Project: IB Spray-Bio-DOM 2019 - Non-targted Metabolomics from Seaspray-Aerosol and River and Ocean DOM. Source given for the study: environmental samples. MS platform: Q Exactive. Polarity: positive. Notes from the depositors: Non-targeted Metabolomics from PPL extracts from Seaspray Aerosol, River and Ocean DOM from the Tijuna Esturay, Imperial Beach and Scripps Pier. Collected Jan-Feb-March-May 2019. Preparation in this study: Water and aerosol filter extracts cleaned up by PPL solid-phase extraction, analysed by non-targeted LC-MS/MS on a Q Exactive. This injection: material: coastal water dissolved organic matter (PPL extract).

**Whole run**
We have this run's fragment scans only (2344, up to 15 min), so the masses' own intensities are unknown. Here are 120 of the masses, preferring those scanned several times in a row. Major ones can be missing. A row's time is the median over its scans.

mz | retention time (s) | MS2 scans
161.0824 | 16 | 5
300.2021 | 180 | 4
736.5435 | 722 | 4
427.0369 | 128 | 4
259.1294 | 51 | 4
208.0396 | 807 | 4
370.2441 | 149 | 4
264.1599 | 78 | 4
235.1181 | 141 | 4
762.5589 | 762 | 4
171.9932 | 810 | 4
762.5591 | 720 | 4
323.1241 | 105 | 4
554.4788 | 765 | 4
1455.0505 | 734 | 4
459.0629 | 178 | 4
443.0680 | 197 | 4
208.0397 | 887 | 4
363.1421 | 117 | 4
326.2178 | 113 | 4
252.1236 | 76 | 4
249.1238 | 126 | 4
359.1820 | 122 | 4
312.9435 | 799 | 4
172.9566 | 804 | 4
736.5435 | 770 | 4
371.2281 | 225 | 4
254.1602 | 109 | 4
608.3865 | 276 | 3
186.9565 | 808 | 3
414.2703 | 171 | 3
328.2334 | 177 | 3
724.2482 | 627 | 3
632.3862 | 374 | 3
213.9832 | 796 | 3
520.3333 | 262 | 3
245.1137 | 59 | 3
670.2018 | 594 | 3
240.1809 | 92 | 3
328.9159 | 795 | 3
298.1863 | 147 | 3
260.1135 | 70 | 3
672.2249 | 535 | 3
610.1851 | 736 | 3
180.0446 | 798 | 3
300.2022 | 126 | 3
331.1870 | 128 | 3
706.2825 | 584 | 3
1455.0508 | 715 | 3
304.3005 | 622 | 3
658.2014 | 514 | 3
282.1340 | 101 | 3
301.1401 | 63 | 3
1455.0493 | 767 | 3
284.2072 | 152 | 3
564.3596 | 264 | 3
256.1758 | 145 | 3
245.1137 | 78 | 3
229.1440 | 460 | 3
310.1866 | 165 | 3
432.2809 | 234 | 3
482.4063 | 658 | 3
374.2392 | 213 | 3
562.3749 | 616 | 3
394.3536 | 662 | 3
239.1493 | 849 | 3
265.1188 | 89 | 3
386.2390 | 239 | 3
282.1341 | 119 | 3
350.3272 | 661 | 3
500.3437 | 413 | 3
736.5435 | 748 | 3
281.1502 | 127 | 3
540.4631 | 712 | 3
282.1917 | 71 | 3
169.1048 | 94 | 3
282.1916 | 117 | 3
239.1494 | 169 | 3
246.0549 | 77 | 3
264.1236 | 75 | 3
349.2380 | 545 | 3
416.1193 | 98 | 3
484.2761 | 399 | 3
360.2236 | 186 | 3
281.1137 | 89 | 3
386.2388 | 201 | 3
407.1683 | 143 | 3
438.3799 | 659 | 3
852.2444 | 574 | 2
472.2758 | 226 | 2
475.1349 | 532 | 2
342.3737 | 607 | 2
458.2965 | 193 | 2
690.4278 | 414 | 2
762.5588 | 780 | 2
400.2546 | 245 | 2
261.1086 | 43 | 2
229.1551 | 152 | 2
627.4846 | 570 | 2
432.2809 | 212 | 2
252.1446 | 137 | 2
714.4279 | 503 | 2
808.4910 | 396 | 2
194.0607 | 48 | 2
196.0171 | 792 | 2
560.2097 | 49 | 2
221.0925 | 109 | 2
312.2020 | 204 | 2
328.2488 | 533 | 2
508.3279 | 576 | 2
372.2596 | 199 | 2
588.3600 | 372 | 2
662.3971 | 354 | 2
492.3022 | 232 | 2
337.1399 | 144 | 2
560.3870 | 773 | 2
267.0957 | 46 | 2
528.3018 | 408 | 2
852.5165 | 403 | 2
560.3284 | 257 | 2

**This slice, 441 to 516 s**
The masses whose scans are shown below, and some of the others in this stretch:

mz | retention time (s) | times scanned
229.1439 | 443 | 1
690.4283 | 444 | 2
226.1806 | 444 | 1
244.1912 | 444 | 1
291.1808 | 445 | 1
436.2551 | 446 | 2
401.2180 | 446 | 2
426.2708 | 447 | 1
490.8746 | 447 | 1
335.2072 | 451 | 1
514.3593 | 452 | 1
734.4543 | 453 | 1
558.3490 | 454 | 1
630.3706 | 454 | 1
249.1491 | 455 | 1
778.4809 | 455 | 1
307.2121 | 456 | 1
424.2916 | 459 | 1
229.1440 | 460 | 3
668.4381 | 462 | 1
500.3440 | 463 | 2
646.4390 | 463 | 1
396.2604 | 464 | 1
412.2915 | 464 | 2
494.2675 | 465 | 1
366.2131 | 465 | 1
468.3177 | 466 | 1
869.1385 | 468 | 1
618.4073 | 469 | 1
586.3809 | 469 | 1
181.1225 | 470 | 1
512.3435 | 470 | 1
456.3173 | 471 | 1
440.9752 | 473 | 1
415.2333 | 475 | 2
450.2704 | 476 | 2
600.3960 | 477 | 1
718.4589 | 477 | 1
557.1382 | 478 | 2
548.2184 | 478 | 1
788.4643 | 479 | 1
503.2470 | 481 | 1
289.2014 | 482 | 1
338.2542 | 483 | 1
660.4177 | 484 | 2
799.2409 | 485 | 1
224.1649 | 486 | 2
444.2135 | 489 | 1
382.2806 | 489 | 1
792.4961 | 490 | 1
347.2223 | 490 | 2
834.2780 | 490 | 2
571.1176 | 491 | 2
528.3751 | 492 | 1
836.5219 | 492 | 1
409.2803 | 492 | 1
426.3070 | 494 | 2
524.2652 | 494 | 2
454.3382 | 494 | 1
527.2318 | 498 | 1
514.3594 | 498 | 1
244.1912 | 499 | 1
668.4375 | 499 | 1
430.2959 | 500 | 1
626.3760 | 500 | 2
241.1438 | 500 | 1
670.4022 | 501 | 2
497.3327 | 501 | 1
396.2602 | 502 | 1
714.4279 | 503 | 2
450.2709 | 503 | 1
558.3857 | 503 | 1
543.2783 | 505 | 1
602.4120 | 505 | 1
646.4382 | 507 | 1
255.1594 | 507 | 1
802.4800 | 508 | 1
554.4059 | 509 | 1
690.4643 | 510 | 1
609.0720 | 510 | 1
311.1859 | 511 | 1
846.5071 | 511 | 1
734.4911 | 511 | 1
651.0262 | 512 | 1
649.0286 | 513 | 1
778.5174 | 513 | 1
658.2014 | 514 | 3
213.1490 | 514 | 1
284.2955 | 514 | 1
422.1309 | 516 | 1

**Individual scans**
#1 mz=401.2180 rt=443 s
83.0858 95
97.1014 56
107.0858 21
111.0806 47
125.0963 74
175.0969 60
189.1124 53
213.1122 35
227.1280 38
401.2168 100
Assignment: Ion formula probably C20H33O8+. Another ion of the same compound would help confirm this.
Fragment ions:
83.0858 C6H11+
97.1014 C7H13+
107.0858 C8H11+
111.0806 C7H11O+
125.0963 C8H13O+
175.0969 C8H15O4+
189.1124 C9H17O4+
213.1122 C11H17O4+
227.1280 C12H19O4+
401.2168 C20H33O8+ precursor

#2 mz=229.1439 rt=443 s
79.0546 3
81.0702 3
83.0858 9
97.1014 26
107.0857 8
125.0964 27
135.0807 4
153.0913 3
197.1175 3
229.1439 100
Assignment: The ion is C12H21O4+.
Fragment ions:
79.0546 C6H7+
81.0702 C6H9+
83.0858 C6H11+
97.1014 C7H13+
107.0857 C8H11+
125.0964 C8H13O+
135.0807 C9H11O+
153.0913 C9H13O2+ (loss of C3H8O2)
197.1175 C11H17O3+ (loss of CH4O)
229.1439 C12H21O4+ precursor

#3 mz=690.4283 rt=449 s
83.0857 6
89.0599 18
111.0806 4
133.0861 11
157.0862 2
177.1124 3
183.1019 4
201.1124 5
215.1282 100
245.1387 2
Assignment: Likely formula C31H60O15 ([M+NH4]+, ion C31H64NO15+).
Fragment ions:
83.0857 C6H11+
89.0599 C4H9O2+
111.0806 C7H11O+
183.1019 C10H15O3+
201.1124 C10H17O4+
215.1282 C11H19O4+
Chance of each structure for C31H60O15 [M+NH4]+:
COC(=O)CCCCCCC(=O)OCCOCCOCCOCCOCCOCCOCCOCCOCCOCCOCCO (in silico) (0.16)
something else (0.84)

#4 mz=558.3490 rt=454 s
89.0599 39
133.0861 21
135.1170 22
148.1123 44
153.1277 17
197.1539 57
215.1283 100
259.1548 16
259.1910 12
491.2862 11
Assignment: The ion is C25H52NO12+.
Fragment ions:
89.0599 C4H9O2+
135.1170 C10H15+
153.1277 C10H17O+
197.1539 C12H21O2+
215.1283 C11H19O4+
259.1548 C13H23O5+
259.1910 C14H27O4+
491.2862 C24H43O10+

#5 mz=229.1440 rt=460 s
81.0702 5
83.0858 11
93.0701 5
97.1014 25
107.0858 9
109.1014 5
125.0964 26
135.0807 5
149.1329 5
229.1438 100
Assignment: The ion is C12H21O4+.
Fragment ions:
81.0702 C6H9+
83.0858 C6H11+
93.0701 C7H9+
97.1014 C7H13+
107.0858 C8H11+
109.1014 C8H13+
125.0964 C8H13O+
135.0807 C9H11O+
149.1329 C11H17+ (loss of CH4O4)
229.1438 C12H21O4+ precursor

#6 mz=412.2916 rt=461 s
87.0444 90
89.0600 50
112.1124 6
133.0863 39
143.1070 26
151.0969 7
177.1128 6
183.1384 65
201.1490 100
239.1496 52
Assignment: Likely formula C19H38O8 ([M+NH4]+, ion C19H42NO8+).
Fragment ions:
87.0444 C4H7O2+
89.0600 C4H9O2+
143.1070 C8H15O2+
151.0969 C6H15O4+
177.1128 C8H17O4+
183.1384 C11H19O2+
201.1490 C11H21O3+
239.1496 C10H23O6+

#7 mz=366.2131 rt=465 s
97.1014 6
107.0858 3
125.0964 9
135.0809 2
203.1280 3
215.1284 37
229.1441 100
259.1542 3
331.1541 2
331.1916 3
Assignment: Formula candidates: C16H32NO8+, score 0.73. If right, neutral C16H28O8, [M+NH4]+. If C16H32NO8+: fragments: 229.1441 C12H21O4+, 215.1284 C11H19O4+, 125.0964 C8H13O+, 97.1014 C7H13+. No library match.

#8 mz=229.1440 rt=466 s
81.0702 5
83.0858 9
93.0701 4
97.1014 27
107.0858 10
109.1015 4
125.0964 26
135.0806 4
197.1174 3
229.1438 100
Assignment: The ion is C12H21O4+.
Fragment ions:
81.0702 C6H9+
83.0858 C6H11+
93.0701 C7H9+
97.1014 C7H13+
107.0858 C8H11+
109.1015 C8H13+
125.0964 C8H13O+
135.0806 C9H11O+
197.1174 C11H17O3+ (loss of CH4O)
229.1438 C12H21O4+ precursor

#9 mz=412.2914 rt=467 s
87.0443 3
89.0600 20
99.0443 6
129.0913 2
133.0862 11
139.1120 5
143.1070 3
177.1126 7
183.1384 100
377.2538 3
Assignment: Likely formula C19H38O8 ([M+NH4]+, ion C19H42NO8+).
Fragment ions:
89.0600 C4H9O2+
99.0443 C5H7O2+
139.1120 C9H15O+
177.1126 C8H17O4+
183.1384 C11H19O2+

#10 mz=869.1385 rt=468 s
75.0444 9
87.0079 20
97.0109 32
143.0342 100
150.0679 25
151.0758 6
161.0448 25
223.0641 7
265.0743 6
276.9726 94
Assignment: Small ions: 161.0448 C6H9O5+, 151.0758 C9H11O2+, 143.0342 C6H7O4+, 87.0079 C3H3O3+, 75.0444 C3H7O2+. No confident formula. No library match.

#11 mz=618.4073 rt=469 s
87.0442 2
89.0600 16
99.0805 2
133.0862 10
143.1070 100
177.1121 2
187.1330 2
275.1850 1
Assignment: [M+NH4]+ of C28H56O13, probably CCCCCC(=O)OCCOCCOCCOCCOCCOCCOCCOCCOCCOCCOCCO.
Fragment ions:
89.0600 C4H9O2+ (piece *CCOCCO)
143.1070 C8H15O2+ (piece *CCOC(=O)CCCCC)
Chance of each structure for C28H56O13 [M+NH4]+:
CCCCCC(=O)OCCOCCOCCOCCOCCOCCOCCOCCOCCOCCOCCO (0.72)
CCC(C)(C)C(=O)OCCOCCOCCOCCOCCOCCOCCOCCOCCOCCOCCO (0.03)
something else (0.25)

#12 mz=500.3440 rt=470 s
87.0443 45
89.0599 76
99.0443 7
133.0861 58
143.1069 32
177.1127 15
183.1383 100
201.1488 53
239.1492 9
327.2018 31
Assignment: Likely formula C23H46O10 ([M+NH4]+, ion C23H50NO10+).
Fragment ions:
87.0443 C4H7O2+
89.0599 C4H9O2+
99.0443 C5H7O2+
143.1069 C8H15O2+
177.1127 C8H17O4+
183.1383 C11H19O2+
201.1488 C11H21O3+
239.1492 C10H23O6+
327.2018 C14H31O8+

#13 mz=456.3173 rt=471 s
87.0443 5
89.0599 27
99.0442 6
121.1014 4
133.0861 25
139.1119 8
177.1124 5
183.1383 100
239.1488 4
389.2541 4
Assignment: Likely formula C21H42O9 ([M+NH4]+, ion C21H46NO9+).
Fragment ions:
87.0443 C4H7O2+
89.0599 C4H9O2+
99.0442 C5H7O2+
139.1119 C9H15O+
177.1124 C8H17O4+
183.1383 C11H19O2+

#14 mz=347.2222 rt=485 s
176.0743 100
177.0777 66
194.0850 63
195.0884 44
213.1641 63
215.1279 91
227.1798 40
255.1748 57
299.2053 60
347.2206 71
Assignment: The ion is C21H31O4+.
Fragment ions:
213.1641 C16H21+
215.1279 C11H19O4+
227.1798 C17H23+
255.1748 C18H23O+ (loss of C3H8O3)
347.2206 C21H31O4+ precursor

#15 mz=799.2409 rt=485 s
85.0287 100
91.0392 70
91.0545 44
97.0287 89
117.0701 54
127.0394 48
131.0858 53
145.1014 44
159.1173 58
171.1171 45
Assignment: Small ions: 171.1171 C13H15+, 159.1173 C12H15+, 145.1014 C11H13+, 131.0858 C10H11+, 127.0394 C6H7O3+, 117.0701 C9H9+, 97.0287 C5H5O2+, 91.0545 C7H7+, 91.0392 C3H7O3+, 85.0287 C4H5O2+. No confident formula. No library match.

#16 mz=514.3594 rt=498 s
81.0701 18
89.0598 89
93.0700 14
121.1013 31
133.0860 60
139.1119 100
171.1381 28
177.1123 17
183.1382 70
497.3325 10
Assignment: Likely formula C24H48O10 ([M+NH4]+, ion C24H52NO10+). Class: Fatty Acyls.
Fragment ions:
81.0701 C6H9+
89.0598 C4H9O2+
93.0700 C7H9+
121.1013 C9H13+
139.1119 C9H15O+
171.1381 C10H19O2+
177.1123 C8H17O4+
183.1382 C11H19O2+
497.3325 C24H49O10+ (loss of NH3)
Chance of each structure for C24H48O10 [M+NH4]+:
COC(=O)CCCCCCCCOCCOCCOCCOCCOCCOCCOCCO (in silico) (0.10)
something else (0.90)

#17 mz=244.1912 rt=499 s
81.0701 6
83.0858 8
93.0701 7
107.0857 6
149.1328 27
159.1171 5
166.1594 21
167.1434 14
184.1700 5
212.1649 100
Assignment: Likely formula C13H25NO3 ([M+H]+, ion C13H26NO3+).
Fragment ions:
81.0701 C6H9+
83.0858 C6H11+
93.0701 C7H9+
107.0857 C8H11+
149.1328 C11H17+
159.1171 C12H15+
166.1594 C11H20N+ (loss of C2H6O3)
167.1434 C11H19O+ (loss of C2H7NO2)
184.1700 C11H22NO+ (loss of C2H4O2)
212.1649 C12H22NO2+ (loss of CH4O)

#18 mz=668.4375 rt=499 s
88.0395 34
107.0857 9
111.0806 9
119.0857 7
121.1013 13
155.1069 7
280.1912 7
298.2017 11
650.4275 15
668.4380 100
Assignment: The ion is C36H62NO10+.
Fragment ions:
88.0395 C3H6NO2+
107.0857 C8H11+
111.0806 C7H11O+
119.0857 C9H11+
121.1013 C9H13+
155.1069 C9H15O2+
280.1912 C16H26NO3+
298.2017 C16H28NO4+
650.4275 C36H60NO9+ (loss of H2O)
668.4380 C36H62NO10+ precursor

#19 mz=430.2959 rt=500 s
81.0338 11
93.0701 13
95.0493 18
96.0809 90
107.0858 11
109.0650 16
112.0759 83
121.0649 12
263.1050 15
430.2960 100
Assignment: The ion is C26H40NO4+.
Fragment ions:
81.0338 C5H5O+
93.0701 C7H9+
95.0493 C6H7O+
96.0809 C6H10N+
107.0858 C8H11+
109.0650 C7H9O+
112.0759 C6H10NO+
121.0649 C8H9O+
430.2960 C26H40NO4+ precursor

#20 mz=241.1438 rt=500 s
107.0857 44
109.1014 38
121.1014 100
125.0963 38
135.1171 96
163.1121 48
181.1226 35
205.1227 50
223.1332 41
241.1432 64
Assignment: Likely formula C13H20O4 ([M+H]+, ion C13H21O4+).
Fragment ions:
107.0857 C8H11+
109.1014 C8H13+
121.1014 C9H13+
125.0963 C8H13O+
135.1171 C10H15+
163.1121 C11H15O+ (loss of C2H6O3)
181.1226 C11H17O2+ (loss of C2H4O2)
205.1227 C13H17O2+ (loss of 2 H2O)
223.1332 C13H19O3+ (loss of H2O)
241.1432 C13H21O4+ precursor

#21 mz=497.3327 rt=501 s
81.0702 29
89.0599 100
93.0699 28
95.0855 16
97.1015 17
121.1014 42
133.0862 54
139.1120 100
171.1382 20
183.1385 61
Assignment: Appears at about the same time as scan 16, and together they fit one molecule, C24H48O10, as [M+NH4]+ there and [M+H]+ here. So this ion is probably C24H49O10+.
Fragment ions:
81.0702 C6H9+
89.0599 C4H9O2+
93.0699 C7H9+
95.0855 C7H11+
97.1015 C7H13+
121.1014 C9H13+
139.1120 C9H15O+
171.1382 C10H19O2+
183.1385 C11H19O2+

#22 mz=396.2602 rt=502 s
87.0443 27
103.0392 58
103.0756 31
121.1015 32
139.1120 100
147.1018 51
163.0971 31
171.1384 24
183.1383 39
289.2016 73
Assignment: Likely formula C18H34O8 ([M+NH4]+, ion C18H38NO8+).
Fragment ions:
87.0443 C4H7O2+
103.0392 C4H7O3+
103.0756 C5H11O2+
121.1015 C9H13+
139.1120 C9H15O+
147.1018 C7H15O3+
163.0971 C7H15O4+
171.1384 C10H19O2+
183.1383 C11H19O2+
289.2016 C15H29O5+

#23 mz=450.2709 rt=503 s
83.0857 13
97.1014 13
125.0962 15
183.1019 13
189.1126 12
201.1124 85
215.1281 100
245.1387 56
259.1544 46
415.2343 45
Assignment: Likely formula C21H36O9 ([M+NH4]+, ion C21H40NO9+).
Fragment ions:
83.0857 C6H11+
97.1014 C7H13+
125.0962 C8H13O+
183.1019 C10H15O3+
189.1126 C9H17O4+
201.1124 C10H17O4+
215.1281 C11H19O4+
245.1387 C12H21O5+
259.1544 C13H23O5+
415.2343 C21H35O8+ (loss of H2O + NH3)
Chance of each structure for C21H36O9 [M+NH4]+:
O=C(O)CCCCCCCC(=O)OCCOCCOC(=O)CCCCCCC(=O)O (in silico) (0.10)
something else (0.90)

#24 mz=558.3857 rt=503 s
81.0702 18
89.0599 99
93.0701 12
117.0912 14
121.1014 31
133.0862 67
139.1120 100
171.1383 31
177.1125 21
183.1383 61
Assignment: Likely formula C26H52O11 ([M+NH4]+, ion C26H56NO11+).
Fragment ions:
81.0702 C6H9+
89.0599 C4H9O2+
93.0701 C7H9+
117.0912 C6H13O2+
121.1014 C9H13+
139.1120 C9H15O+
171.1383 C10H19O2+
177.1125 C8H17O4+
183.1383 C11H19O2+
Chance of each structure for C26H52O11 [M+NH4]+:
COC(=O)CCCCCCCCOCCOCCOCCOCCOCCOCCOCCOCCO (in silico) (0.14)
something else (0.86)

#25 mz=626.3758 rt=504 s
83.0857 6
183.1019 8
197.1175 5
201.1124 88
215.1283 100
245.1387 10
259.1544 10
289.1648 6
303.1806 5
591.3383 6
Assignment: Likely formula C29H52O13 ([M+NH4]+, ion C29H56NO13+).
Fragment ions:
83.0857 C6H11+
183.1019 C10H15O3+
197.1175 C11H17O3+
201.1124 C10H17O4+
215.1283 C11H19O4+
245.1387 C12H21O5+
259.1544 C13H23O5+
289.1648 C14H25O6+
303.1806 C15H27O6+
591.3383 C29H51O12+ (loss of H2O + NH3)
Chance of each structure for C29H52O13 [M+NH4]+:
O=C(O)CCCCCCCC(=O)OCCOCCOCCOCCOCCOCCOC(=O)CCCCCCC(=O)O (in silico) (0.21)
something else (0.79)

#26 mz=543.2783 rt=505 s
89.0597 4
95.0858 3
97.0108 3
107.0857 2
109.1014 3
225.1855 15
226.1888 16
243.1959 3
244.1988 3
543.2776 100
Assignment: Likely formula C25H44O11 ([M+Na]+, ion C25H44NaO11+). Another ion of the same compound would help confirm this.
Fragment ions:
89.0597 C4H9O2+
95.0858 C7H11+
107.0857 C8H11+
109.1014 C8H13+
225.1855 C14H25O2+
243.1959 C14H27O3+
543.2776 C25H44NaO11+ precursor

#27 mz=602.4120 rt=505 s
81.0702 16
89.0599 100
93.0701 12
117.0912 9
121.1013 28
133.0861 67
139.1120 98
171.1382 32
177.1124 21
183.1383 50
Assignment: Likely formula C28H56O12 ([M+NH4]+, ion C28H60NO12+). Class: Fatty Acyls.
Fragment ions:
81.0702 C6H9+
89.0599 C4H9O2+
93.0701 C7H9+
117.0912 C6H13O2+
121.1013 C9H13+
139.1120 C9H15O+
171.1382 C10H19O2+
177.1124 C8H17O4+
183.1383 C11H19O2+

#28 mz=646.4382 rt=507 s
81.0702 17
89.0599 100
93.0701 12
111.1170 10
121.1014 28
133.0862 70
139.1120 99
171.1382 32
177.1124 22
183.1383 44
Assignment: Likely formula C30H60O13 ([M+NH4]+, ion C30H64NO13+).
Fragment ions:
81.0702 C6H9+
89.0599 C4H9O2+
93.0701 C7H9+
111.1170 C8H15+
121.1014 C9H13+
139.1120 C9H15O+
171.1382 C10H19O2+
177.1124 C8H17O4+
183.1383 C11H19O2+

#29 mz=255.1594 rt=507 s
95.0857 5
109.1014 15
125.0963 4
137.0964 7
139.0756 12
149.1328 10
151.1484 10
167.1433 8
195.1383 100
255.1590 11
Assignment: The ion is C14H23O4+.
Fragment ions:
95.0857 C7H11+
109.1014 C8H13+
125.0963 C8H13O+
137.0964 C9H13O+
139.0756 C8H11O2+
149.1328 C11H17+
151.1484 C11H19+
167.1433 C11H19O+ (loss of C3H4O3)
195.1383 C12H19O2+ (loss of C2H4O2)
255.1590 C14H23O4+ precursor

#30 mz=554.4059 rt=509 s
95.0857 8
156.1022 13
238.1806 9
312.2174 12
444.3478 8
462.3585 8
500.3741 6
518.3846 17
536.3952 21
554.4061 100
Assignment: Likely formula C31H55NO7 ([M+H]+, ion C31H56NO7+).
Fragment ions:
95.0857 C7H11+
156.1022 C8H14NO2+
238.1806 C14H24NO2+
312.2174 C17H30NO4+
444.3478 C28H46NO3+
462.3585 C28H48NO4+ (loss of C3H8O3)
500.3741 C31H50NO4+ (loss of 3 H2O)
518.3846 C31H52NO5+ (loss of 2 H2O)
536.3952 C31H54NO6+ (loss of H2O)
554.4061 C31H56NO7+ precursor

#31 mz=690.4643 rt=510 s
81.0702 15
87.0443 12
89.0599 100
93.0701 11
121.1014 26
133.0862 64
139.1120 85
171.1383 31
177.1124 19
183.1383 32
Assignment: Likely formula C32H64O14 ([M+NH4]+, ion C32H68NO14+). Class: Fatty Acyls.
Fragment ions:
81.0702 C6H9+
87.0443 C4H7O2+
89.0599 C4H9O2+
93.0701 C7H9+
121.1014 C9H13+
139.1120 C9H15O+
171.1383 C10H19O2+
177.1124 C8H17O4+
183.1383 C11H19O2+

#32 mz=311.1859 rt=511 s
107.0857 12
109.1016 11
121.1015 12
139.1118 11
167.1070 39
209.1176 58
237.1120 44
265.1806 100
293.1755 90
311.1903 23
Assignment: The ion is C17H27O5+.
Fragment ions:
107.0857 C8H11+
109.1016 C8H13+
121.1015 C9H13+
139.1118 C9H15O+
167.1070 C10H15O2+
209.1176 C12H17O3+
237.1120 C13H17O4+ (loss of C4H10O)
265.1806 C16H25O3+ (loss of CH2O2)
293.1755 C17H25O4+ (loss of H2O)

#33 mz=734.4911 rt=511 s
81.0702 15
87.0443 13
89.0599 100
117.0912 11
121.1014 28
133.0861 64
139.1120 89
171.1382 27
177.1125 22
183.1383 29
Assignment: Likely formula C34H68O15 ([M+NH4]+, ion C34H72NO15+).
Fragment ions:
81.0702 C6H9+
87.0443 C4H7O2+
89.0599 C4H9O2+
117.0912 C6H13O2+
121.1014 C9H13+
139.1120 C9H15O+
171.1382 C10H19O2+
177.1125 C8H17O4+
183.1383 C11H19O2+

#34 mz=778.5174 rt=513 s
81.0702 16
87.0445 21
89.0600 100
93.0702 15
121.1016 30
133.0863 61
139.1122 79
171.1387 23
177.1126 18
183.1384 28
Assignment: Likely formula C36H72O16 ([M+NH4]+, ion C36H76NO16+).
Fragment ions:
81.0702 C6H9+
87.0445 C4H7O2+
89.0600 C4H9O2+
93.0702 C7H9+
121.1016 C9H13+
139.1122 C9H15O+
171.1387 C10H19O2+
177.1126 C8H17O4+
183.1384 C11H19O2+

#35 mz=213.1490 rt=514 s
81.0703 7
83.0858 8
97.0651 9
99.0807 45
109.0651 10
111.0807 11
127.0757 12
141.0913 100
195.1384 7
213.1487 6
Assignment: The ion is C12H21O3+.
Fragment ions:
81.0703 C6H9+
83.0858 C6H11+
97.0651 C6H9O+
99.0807 C6H11O+
109.0651 C7H9O+
111.0807 C7H11O+
127.0757 C7H11O2+ (loss of C5H10O)
141.0913 C8H13O2+ (loss of C4H8O)
195.1384 C12H19O2+ (loss of H2O)
213.1487 C12H21O3+ precursor

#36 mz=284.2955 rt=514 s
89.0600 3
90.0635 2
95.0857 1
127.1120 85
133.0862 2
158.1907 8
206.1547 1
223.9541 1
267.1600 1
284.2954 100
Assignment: The ion is C18H38NO+.
Fragment ions:
127.1120 C8H15O+
158.1907 C10H24N+
284.2954 C18H38NO+ precursor

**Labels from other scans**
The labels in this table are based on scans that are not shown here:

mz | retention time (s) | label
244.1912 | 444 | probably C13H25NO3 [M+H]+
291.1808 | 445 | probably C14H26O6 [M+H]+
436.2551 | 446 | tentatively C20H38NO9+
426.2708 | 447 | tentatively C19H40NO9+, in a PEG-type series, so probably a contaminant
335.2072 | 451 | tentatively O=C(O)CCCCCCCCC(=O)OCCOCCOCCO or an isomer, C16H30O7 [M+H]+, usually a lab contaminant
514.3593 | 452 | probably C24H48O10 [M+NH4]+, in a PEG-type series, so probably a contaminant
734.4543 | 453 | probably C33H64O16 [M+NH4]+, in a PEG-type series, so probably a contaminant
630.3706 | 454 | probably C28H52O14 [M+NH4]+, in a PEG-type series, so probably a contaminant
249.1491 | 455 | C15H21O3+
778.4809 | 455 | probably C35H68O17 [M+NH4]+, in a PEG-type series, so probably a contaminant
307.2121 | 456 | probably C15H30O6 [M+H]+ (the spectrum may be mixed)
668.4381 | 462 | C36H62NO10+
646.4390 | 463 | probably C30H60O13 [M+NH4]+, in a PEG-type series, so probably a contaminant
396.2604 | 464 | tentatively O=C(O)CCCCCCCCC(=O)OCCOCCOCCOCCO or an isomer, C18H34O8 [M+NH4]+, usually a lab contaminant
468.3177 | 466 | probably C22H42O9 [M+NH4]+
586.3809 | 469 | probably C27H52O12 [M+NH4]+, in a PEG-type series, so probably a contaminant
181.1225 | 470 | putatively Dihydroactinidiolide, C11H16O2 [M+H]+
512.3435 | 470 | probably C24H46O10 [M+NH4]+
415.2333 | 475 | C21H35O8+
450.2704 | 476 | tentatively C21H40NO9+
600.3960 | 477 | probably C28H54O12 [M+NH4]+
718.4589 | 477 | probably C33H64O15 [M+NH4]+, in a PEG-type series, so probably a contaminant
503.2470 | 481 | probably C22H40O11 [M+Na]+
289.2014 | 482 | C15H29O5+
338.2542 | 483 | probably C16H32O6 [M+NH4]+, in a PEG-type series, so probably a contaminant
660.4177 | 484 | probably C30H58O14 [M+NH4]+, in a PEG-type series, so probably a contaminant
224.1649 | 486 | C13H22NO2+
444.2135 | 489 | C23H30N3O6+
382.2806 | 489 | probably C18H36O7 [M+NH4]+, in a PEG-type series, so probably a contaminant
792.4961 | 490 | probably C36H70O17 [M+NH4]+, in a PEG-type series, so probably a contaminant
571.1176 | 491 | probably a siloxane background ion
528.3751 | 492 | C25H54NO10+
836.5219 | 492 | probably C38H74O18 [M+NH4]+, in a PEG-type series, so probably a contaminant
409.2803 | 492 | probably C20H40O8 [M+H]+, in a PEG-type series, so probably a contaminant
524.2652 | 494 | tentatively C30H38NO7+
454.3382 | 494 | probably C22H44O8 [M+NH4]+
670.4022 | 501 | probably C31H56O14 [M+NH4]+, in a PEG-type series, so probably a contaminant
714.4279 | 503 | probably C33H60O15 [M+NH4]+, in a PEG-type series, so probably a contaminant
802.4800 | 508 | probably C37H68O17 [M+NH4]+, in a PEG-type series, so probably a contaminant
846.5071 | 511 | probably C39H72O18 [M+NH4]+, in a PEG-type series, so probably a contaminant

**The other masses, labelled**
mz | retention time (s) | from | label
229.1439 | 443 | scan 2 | C12H21O4+
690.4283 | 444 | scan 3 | probably C31H60O15 [M+NH4]+, in a PEG-type series, so probably a contaminant
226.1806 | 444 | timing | probably [M+H-H2O]+ of the molecule that gives 244.1912 (C13H25NO3)
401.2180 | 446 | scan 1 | tentatively C20H33O8+
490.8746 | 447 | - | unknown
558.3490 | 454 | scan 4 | C25H52NO12+, in a PEG-type series, so probably a contaminant
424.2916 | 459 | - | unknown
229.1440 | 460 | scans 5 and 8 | C12H21O4+
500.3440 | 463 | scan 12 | probably C23H46O10 [M+NH4]+, in a PEG-type series, so probably a contaminant
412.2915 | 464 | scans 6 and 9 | probably C19H38O8 [M+NH4]+, in a PEG-type series, so probably a contaminant
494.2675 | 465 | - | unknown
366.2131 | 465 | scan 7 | unknown
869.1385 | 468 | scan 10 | unknown
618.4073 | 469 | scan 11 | likely CCCCCC(=O)OCCOCCOCCOCCOCCOCCOCCOCCOCCOCCOCCO, C28H56O13 [M+NH4]+, usually a lab contaminant
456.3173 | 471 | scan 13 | probably C21H42O9 [M+NH4]+, in a PEG-type series, so probably a contaminant
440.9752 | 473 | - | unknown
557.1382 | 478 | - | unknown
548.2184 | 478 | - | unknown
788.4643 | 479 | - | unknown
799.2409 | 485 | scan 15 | unknown
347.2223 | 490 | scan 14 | C21H31O4+
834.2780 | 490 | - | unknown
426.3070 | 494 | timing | probably [M+NH4]+ of the molecule that gives 409.2803 (C20H40O8), in a PEG-type series, so probably a contaminant
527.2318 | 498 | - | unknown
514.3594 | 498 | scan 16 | probably C24H48O10 [M+NH4]+, in a PEG-type series, so probably a contaminant
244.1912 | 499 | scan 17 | probably C13H25NO3 [M+H]+
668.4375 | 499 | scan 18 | C36H62NO10+
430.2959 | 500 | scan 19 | C26H40NO4+
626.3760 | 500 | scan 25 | probably C29H52O13 [M+NH4]+, in a PEG-type series, so probably a contaminant
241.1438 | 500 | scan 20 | probably C13H20O4 [M+H]+
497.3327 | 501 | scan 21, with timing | probably [M+H]+ of the molecule that gives 514.3594 (C24H48O10), in a PEG-type series, so probably a contaminant
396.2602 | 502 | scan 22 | probably C18H34O8 [M+NH4]+
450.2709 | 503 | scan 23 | probably C21H36O9 [M+NH4]+
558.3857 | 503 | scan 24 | probably C26H52O11 [M+NH4]+, in a PEG-type series, so probably a contaminant
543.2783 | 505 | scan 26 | probably C25H44O11 [M+Na]+
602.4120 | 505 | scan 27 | probably C28H56O12 [M+NH4]+, in a PEG-type series, so probably a contaminant
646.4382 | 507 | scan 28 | probably C30H60O13 [M+NH4]+, in a PEG-type series, so probably a contaminant
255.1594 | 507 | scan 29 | C14H23O4+
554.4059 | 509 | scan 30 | probably C31H55NO7 [M+H]+
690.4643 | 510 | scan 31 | probably C32H64O14 [M+NH4]+, in a PEG-type series, so probably a contaminant
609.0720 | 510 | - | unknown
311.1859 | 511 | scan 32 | C17H27O5+
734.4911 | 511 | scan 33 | probably C34H68O15 [M+NH4]+, in a PEG-type series, so probably a contaminant
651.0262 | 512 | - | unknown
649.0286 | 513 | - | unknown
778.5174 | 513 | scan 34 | probably C36H72O16 [M+NH4]+, in a PEG-type series, so probably a contaminant
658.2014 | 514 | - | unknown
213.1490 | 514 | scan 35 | C12H21O3+
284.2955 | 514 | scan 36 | C18H38NO+
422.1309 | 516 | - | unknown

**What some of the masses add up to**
- At 444 s, 2 masses probably come from one molecule, C13H25NO3: 244.1912 [M+H]+ and 226.1806 [M+H-H2O]+.
- At 492 s, 2 masses probably come from one molecule, C20H40O8, in a PEG-type series, so probably a contaminant: 409.2803 [M+H]+ and 426.3070 [M+NH4]+.
- At 498 s, 2 masses probably come from one molecule, C24H48O10, in a PEG-type series, so probably a contaminant: 514.3594 [M+NH4]+ and 497.3327 [M+H]+.